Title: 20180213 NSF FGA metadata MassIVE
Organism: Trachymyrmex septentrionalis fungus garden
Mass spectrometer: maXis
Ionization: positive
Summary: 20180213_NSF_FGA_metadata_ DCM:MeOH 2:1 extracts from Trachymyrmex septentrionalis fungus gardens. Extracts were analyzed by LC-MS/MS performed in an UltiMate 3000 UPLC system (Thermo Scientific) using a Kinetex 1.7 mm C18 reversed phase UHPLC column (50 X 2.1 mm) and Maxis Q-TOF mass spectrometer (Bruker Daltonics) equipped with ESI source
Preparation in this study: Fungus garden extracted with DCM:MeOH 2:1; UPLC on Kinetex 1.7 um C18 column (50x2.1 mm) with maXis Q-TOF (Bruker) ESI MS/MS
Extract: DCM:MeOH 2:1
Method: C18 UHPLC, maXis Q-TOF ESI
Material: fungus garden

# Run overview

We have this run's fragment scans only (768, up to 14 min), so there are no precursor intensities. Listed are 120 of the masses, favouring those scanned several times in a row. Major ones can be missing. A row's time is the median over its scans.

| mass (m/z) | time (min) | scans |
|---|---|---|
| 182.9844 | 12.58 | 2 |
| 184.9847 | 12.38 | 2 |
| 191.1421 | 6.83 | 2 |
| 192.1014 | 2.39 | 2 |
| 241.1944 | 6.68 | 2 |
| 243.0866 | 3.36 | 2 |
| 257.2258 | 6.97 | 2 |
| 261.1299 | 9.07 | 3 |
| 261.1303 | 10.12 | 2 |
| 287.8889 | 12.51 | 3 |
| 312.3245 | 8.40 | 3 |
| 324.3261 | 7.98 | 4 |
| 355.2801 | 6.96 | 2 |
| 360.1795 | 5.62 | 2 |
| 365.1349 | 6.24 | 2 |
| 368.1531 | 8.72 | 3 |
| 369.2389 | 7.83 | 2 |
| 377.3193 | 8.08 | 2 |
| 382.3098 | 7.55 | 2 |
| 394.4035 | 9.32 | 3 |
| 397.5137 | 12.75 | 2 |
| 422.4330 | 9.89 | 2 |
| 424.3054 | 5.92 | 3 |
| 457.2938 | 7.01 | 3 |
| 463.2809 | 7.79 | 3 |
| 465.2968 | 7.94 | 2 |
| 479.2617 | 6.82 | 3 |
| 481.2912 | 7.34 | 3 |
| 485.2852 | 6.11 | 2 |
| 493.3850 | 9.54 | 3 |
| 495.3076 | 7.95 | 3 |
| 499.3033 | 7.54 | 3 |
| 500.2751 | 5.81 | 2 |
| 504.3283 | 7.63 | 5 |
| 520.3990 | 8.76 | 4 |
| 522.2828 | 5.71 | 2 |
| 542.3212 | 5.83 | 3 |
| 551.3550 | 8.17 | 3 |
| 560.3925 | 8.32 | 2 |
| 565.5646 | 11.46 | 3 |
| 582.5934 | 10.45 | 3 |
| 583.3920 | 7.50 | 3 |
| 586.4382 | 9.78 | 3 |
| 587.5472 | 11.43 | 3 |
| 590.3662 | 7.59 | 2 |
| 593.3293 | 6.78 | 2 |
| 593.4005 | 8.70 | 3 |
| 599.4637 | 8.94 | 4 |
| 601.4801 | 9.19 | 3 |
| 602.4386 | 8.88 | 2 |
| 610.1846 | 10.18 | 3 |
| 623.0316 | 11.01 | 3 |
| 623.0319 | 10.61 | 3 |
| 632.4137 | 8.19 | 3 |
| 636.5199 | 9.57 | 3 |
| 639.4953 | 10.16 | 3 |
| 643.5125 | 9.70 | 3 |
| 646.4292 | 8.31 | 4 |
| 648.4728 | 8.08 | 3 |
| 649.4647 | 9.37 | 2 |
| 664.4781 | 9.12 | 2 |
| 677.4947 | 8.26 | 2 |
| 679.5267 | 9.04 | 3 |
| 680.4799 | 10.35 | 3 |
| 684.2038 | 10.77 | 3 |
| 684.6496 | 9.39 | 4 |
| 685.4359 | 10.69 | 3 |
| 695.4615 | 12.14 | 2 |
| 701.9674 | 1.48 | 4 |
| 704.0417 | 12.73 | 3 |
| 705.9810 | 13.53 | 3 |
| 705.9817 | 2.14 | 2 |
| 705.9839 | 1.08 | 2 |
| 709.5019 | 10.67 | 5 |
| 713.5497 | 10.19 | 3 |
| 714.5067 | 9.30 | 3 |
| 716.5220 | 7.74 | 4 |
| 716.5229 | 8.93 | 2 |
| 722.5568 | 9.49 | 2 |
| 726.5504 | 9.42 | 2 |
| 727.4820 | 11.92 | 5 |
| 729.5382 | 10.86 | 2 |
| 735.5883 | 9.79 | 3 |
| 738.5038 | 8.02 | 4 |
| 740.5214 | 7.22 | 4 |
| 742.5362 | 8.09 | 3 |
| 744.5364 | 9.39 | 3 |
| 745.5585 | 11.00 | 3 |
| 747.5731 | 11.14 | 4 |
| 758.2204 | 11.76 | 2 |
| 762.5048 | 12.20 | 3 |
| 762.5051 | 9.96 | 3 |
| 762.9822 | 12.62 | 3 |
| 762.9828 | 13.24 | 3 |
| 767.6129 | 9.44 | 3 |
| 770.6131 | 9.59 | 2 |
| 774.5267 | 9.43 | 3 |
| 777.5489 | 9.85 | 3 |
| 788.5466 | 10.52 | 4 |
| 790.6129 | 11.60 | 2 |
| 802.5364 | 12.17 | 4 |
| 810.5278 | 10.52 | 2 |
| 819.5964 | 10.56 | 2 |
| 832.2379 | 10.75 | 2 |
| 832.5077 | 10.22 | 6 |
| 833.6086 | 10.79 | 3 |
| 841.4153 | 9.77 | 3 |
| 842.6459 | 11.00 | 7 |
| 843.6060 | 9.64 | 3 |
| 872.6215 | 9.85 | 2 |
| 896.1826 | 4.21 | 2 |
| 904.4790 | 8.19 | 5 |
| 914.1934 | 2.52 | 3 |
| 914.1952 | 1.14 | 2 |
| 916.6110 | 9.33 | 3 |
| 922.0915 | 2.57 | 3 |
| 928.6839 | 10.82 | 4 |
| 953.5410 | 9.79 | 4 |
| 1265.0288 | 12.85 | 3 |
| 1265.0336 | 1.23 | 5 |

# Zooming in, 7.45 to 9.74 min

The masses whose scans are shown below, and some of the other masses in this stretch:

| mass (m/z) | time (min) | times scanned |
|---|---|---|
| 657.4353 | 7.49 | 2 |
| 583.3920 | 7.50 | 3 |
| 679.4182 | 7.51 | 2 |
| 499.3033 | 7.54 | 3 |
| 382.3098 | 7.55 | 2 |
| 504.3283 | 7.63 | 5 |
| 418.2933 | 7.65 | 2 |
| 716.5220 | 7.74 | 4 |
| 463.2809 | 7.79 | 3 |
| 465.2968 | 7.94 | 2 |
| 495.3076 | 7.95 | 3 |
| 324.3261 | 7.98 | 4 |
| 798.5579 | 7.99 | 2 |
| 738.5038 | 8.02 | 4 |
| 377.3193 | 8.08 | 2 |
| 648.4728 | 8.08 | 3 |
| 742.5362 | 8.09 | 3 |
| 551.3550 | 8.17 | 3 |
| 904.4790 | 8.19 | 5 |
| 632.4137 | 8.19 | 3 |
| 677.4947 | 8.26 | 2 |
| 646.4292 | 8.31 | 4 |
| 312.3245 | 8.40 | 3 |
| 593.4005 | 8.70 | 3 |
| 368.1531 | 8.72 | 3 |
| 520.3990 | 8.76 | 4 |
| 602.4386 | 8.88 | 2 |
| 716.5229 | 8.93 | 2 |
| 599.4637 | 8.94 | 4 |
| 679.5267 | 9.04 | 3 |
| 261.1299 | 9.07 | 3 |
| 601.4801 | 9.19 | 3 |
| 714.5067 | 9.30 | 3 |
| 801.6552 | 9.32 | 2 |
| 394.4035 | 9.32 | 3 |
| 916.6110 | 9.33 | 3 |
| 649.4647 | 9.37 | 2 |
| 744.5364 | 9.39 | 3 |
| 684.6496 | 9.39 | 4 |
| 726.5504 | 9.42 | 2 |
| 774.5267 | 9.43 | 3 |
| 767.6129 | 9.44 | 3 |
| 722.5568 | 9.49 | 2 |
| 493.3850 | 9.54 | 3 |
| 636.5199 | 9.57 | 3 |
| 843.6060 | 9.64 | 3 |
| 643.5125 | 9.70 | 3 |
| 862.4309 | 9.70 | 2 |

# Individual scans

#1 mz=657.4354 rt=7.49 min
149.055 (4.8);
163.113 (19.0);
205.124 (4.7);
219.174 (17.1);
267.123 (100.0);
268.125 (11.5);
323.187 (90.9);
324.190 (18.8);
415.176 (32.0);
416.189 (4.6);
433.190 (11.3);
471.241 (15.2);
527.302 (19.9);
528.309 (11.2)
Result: Tentatively CC(C)(C)c1cc(CCC(=O)OCC(CO)(CO)COC(=O)CCc2cc(C(C)(C)C)c(O)c(C(C)(C)C)c2)cc(C(C)(C)C)c1O (C39H60O8, [M+H]+). (p = 0.63).
Possible structures for C39H60O8 [M+H]+ (probability):
63% CC(C)(C)c1cc(CCC(=O)OCC(CO)(CO)COC(=O)CCc2cc(C(C)(C)C)c(O)c(C(C)(C)C)c2)cc(C(C)(C)C)c1O
7% CC(C)(C)c1cc(CCC(=O)OCC(C)(COC(=O)CCc2cc(C(C)(C)C)c(O)c(C(C)(C)C)c2)C(O)O)cc(C(C)(C)C)c1O
30% not listed
Peak assignments:
527.302: C31H43O7+
415.176: C23H27O7+
267.123: C14H19O5+
219.174: C15H23O+
205.124: C13H17O2+

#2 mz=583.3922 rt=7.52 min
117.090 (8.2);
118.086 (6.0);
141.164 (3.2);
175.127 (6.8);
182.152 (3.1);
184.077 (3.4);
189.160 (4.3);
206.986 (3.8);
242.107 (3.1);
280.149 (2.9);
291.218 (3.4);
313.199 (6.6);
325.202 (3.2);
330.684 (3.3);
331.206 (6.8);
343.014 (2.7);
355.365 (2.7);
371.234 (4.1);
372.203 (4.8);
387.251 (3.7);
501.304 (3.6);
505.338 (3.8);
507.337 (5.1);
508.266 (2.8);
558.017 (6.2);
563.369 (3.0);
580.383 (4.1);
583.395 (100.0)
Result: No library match. Formula: undetermined. Small ions: 141.164 C10H21+, 118.086 C5H12NO2+.

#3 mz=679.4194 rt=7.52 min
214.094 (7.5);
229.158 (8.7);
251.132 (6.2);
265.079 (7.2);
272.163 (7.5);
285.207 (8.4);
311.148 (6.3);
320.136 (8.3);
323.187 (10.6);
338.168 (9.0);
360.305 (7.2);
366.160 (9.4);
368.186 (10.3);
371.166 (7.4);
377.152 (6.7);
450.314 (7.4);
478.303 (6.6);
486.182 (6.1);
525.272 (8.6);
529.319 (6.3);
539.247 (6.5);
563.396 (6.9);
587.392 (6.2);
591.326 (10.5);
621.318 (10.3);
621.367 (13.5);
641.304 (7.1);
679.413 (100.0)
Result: Elutes with scan 1, and together they fit one molecule, C39H60O8, as [M+H]+ there and [M+Na]+ here. That would make the ion C39H60NaO8+.

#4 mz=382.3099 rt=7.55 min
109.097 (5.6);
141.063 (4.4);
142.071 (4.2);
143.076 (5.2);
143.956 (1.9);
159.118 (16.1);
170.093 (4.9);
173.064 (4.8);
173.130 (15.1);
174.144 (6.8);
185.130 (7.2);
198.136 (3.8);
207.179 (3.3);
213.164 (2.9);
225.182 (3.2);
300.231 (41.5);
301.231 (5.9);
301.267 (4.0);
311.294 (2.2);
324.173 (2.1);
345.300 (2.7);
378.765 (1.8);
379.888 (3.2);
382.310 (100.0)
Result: Best ion formula, uncertain: C26H40NO+.

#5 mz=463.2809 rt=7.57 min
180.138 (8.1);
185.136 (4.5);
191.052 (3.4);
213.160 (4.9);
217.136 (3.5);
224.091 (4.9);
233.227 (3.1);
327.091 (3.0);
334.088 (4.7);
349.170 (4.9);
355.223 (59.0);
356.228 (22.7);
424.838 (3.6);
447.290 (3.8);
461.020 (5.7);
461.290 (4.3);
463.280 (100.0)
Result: C28H40NaO4+; most likely C28H40O4 as [M+Na]+. No structure assigned. A better scan would help confirm this. (p = 0.70).
Possible structures for C28H40O4 [M+Na]+ (probability):
30% Jiangxienone, CC(C)C(C)C=CC(C)C1CCC2C(=CC(=O)OC3(C)CCC=CC3=O)C(=O)CCC21C
70% not listed
Peak assignments:
463.280: C28H40NaO4+ precursor
233.227: C17H29+

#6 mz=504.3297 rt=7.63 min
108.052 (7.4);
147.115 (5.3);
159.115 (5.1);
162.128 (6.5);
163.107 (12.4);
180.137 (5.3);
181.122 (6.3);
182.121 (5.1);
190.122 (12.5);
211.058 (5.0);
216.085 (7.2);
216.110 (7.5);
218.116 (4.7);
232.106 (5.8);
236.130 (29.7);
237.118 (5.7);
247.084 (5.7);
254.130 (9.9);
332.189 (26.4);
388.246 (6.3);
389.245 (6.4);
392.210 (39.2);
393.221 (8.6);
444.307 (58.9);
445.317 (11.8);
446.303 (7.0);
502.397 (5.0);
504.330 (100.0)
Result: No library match. Formula: undetermined. Mass differences fit C2H4O2 to 444.307. Small ions: 162.128 C11H16N+.

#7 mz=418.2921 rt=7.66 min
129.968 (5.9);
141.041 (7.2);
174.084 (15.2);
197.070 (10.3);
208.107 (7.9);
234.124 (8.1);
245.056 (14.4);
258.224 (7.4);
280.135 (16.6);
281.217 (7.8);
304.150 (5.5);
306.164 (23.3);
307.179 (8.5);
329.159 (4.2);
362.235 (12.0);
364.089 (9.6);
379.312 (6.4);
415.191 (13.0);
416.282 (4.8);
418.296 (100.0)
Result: Best ion formula, uncertain: C23H41NNaO4+. This ion alone may not settle the call. Much of the strong signal is not assigned to this ion.

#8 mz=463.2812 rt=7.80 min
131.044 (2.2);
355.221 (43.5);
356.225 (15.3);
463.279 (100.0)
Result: C28H40NaO4+; most likely C28H40O4 as [M+Na]+. No structure assigned. (p = 0.76).
Possible structures for C28H40O4 [M+Na]+ (probability):
48% Jiangxienone, CC(C)C(C)C=CC(C)C1CCC2C(=CC(=O)OC3(C)CCC=CC3=O)C(=O)CCC21C
52% not listed
Peak assignments:
463.279: C28H40NaO4+ precursor
355.221: C21H32NaO3+

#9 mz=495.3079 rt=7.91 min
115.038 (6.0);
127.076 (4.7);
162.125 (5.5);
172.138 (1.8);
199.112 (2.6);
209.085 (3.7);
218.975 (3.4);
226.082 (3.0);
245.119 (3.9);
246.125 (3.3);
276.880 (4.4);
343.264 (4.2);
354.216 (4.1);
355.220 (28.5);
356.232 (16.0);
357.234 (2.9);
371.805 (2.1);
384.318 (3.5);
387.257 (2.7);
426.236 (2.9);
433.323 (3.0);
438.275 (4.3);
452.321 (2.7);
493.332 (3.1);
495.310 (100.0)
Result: Best ion formula, uncertain: C29H44NaO5+. A better scan would help confirm this.

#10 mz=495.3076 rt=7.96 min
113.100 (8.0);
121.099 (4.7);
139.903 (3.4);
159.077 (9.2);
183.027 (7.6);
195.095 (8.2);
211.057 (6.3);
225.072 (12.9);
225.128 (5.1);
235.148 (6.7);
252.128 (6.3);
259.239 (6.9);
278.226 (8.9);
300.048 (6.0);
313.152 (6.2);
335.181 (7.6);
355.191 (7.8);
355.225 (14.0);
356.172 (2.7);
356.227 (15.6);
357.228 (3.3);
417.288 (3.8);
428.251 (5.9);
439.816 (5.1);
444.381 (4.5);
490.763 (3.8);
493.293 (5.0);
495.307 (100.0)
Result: C29H44NaO5+; most likely C29H44O5 as [M+Na]+. No structure assigned. A better scan would help confirm this. (p = 0.75).
Peak assignments:
495.307: C29H44NaO5+ precursor
355.191: C22H27O4+
335.181: C17H28NaO5+
235.148: C18H19+
225.128: C16H17O+
225.072: C9H14NaO5+
211.057: C8H12NaO5+
183.027: C6H8NaO5+
159.077: C9H12NaO+

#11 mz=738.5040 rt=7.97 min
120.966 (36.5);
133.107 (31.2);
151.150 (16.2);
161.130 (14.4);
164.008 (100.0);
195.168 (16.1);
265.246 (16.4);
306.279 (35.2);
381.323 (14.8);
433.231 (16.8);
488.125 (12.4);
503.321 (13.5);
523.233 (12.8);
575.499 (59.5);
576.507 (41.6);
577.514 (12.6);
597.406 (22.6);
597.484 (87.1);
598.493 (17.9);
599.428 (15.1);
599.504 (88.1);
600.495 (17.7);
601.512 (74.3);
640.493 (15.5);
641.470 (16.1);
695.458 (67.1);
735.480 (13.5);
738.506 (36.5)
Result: Tentatively the lipid PE 34:2 (C39H74NO8P, [M+Na]+). (p = 0.65).
Peak assignments:
738.506: C39H74NNaO8P+ precursor
695.458: C37H69NaO8P+
601.512: C37H70NaO4+
597.484: C37H66NaO4+
597.406: C37H58O4P+
306.279: C20H36NO+
164.008: C2H8NNaO4P+

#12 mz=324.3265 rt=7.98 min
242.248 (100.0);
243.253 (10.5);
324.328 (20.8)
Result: C21H42NO+; most likely C21H41NO as [M+H]+. No structure assigned. (p = 0.86).
Possible structures for C21H41NO [M+H]+ (probability):
14% CCCCCCCCCCCCCCC(=O)NC1CCCCC1 (in silico)
86% not listed
Peak assignments:
324.328: C21H42NO+ precursor
242.248: C15H32NO+

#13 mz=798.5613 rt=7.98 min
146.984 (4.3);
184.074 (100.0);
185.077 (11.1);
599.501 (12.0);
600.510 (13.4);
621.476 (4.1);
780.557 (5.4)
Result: C44H81NO9P+; most likely C44H80NO9P as [M+H]+. No structure assigned. (p = 0.82).
Peak assignments:
780.557: C44H79NO8P+
599.501: C39H67O4+
146.984: C4H4O4P+

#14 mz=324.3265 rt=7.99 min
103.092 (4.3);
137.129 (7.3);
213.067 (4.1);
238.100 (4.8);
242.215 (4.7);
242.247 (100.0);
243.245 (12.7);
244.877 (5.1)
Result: Composition C21H42NO+; not identified further. A better scan would help confirm this. (p = 0.90).
Peak assignments:
242.247: C15H32NO+

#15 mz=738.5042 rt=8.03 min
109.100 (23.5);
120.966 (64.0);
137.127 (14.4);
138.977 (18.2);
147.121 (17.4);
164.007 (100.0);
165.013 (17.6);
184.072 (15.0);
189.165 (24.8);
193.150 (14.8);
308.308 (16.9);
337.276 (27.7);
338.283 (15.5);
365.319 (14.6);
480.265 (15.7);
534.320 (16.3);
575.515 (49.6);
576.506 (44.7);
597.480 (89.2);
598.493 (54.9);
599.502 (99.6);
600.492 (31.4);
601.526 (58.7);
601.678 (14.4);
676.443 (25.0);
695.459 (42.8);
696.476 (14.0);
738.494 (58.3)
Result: Best ion formula, uncertain: C41H73NO8P+. (p = 0.60).
Peak assignments:
695.459: C39H68O8P+
599.502: C39H67O4+
598.493: C35H69NO4P+
534.320: C26H49NO8P+
184.072: C5H15NO4P+
109.100: C8H13+

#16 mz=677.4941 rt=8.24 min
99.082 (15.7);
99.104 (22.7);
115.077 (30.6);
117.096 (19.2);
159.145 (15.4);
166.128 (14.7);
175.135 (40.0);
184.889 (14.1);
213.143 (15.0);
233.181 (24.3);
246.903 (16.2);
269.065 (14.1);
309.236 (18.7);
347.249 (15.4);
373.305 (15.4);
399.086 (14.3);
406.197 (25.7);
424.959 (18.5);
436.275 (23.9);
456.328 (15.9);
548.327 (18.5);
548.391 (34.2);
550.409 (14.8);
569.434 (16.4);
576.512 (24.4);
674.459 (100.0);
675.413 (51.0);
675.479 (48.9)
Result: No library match. Formula: undetermined. Small ions: 99.082 C6H11O+.

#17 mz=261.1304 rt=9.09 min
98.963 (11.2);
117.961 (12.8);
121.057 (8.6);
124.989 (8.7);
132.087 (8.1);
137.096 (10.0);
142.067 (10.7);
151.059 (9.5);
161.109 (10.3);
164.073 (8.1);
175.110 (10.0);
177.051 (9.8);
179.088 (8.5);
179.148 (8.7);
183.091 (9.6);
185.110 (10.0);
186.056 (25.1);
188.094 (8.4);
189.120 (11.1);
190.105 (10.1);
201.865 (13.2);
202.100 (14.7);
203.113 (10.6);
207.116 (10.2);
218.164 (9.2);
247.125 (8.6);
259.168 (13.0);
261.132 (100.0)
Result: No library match. Formula: undetermined. Mass differences fit C5H7NO3 to 132.087.

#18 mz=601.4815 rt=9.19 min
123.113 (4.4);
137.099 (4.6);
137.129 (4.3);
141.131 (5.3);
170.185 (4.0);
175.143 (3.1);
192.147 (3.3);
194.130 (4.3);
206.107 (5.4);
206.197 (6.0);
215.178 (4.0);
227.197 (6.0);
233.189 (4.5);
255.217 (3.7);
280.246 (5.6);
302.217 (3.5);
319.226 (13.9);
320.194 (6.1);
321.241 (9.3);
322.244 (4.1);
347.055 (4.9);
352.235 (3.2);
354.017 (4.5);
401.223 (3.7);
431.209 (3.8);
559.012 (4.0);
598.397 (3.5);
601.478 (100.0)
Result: Best ion formula, uncertain: C38H65O5+.

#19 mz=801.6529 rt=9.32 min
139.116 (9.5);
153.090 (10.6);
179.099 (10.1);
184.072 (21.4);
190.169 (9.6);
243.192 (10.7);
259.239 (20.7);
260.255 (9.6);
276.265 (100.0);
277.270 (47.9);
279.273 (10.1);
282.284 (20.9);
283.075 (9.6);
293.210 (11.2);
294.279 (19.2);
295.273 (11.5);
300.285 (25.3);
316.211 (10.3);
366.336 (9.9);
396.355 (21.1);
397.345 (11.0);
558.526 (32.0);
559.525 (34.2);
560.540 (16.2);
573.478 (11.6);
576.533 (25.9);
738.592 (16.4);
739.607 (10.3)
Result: Best ion formula, uncertain: C45H89N2O9+.

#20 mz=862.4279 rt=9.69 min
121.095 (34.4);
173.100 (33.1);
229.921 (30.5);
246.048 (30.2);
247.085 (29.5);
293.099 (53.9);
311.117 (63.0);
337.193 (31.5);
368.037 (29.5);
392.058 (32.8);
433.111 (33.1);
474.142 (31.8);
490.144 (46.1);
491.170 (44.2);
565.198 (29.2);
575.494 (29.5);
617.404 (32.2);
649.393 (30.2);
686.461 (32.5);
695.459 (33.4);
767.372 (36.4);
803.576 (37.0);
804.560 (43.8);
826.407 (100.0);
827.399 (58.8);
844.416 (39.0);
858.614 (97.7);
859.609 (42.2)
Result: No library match. Formula: undetermined. Mass differences fit H2O to 844.416, 2 H2O to 826.407.

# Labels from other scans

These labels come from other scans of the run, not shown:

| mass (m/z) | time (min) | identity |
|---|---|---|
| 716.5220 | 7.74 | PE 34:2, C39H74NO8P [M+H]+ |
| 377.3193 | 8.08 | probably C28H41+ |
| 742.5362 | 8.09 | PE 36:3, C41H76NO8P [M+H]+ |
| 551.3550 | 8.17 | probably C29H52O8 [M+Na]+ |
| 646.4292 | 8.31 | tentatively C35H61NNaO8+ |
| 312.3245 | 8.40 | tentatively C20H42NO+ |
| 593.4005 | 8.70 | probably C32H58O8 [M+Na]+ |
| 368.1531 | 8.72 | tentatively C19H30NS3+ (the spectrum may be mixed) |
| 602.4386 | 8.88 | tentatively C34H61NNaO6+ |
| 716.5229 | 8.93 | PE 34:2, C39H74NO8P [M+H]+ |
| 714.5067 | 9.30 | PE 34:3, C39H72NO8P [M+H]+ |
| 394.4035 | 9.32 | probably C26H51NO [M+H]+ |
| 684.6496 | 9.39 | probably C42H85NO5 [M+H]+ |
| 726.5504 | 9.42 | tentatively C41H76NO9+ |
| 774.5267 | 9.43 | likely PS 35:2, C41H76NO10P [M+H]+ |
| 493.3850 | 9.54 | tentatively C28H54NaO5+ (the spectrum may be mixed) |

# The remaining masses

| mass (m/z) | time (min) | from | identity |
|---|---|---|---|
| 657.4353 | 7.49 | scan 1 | tentatively CC(C)(C)c1cc(CCC(=O)OCC(CO)(CO)COC(=O)CCc2cc(C(C)(C)C)c(O)c(C(C)(C)C)c2)cc(C(C)(C)C)c1O, C39H60O8 [M+H]+, usually a lab contaminant |
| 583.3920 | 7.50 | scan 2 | unassigned |
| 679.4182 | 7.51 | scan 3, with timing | probably [M+Na]+ of the molecule that gives 657.4353 (C39H60O8), usually a lab contaminant |
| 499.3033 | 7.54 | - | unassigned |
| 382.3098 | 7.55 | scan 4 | tentatively C26H40NO+ |
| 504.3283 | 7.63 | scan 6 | unassigned |
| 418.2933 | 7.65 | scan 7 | tentatively C23H41NNaO4+ (the spectrum may be mixed) |
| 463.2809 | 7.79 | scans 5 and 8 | probably C28H40O4 [M+Na]+ |
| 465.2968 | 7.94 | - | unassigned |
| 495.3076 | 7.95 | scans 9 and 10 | probably C29H44O5 [M+Na]+ |
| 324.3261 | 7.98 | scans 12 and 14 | probably C21H41NO [M+H]+ |
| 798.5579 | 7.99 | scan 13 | probably C44H80NO9P [M+H]+ |
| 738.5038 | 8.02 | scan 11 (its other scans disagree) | tentatively PE 34:2, C39H74NO8P [M+Na]+ |
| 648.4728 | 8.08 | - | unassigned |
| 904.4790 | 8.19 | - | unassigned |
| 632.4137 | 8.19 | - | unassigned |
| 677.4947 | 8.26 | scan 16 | unassigned |
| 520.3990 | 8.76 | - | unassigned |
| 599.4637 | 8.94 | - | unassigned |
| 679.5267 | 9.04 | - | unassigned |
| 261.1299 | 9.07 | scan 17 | unassigned |
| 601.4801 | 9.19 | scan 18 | tentatively C38H65O5+ |
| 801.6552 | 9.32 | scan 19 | tentatively C45H89N2O9+ |
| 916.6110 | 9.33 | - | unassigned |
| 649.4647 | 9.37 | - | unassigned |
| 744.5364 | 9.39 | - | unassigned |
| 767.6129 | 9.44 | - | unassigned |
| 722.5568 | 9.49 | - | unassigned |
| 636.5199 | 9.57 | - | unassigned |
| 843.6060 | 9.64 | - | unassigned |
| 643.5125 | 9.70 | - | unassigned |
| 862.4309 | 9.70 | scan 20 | unassigned |

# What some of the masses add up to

- At 7.49 min, 2 masses probably come from one molecule, tentatively CC(C)(C)c1cc(CCC(=O)OCC(CO)(CO)COC(=O)CCc2cc(C(C)(C)C)c(O)c(C(C)(C)C)c2)cc(C(C)(C)C)c1O (C39H60O8), usually a lab contaminant: 657.4353 [M+H]+ and 679.4182 [M+Na]+.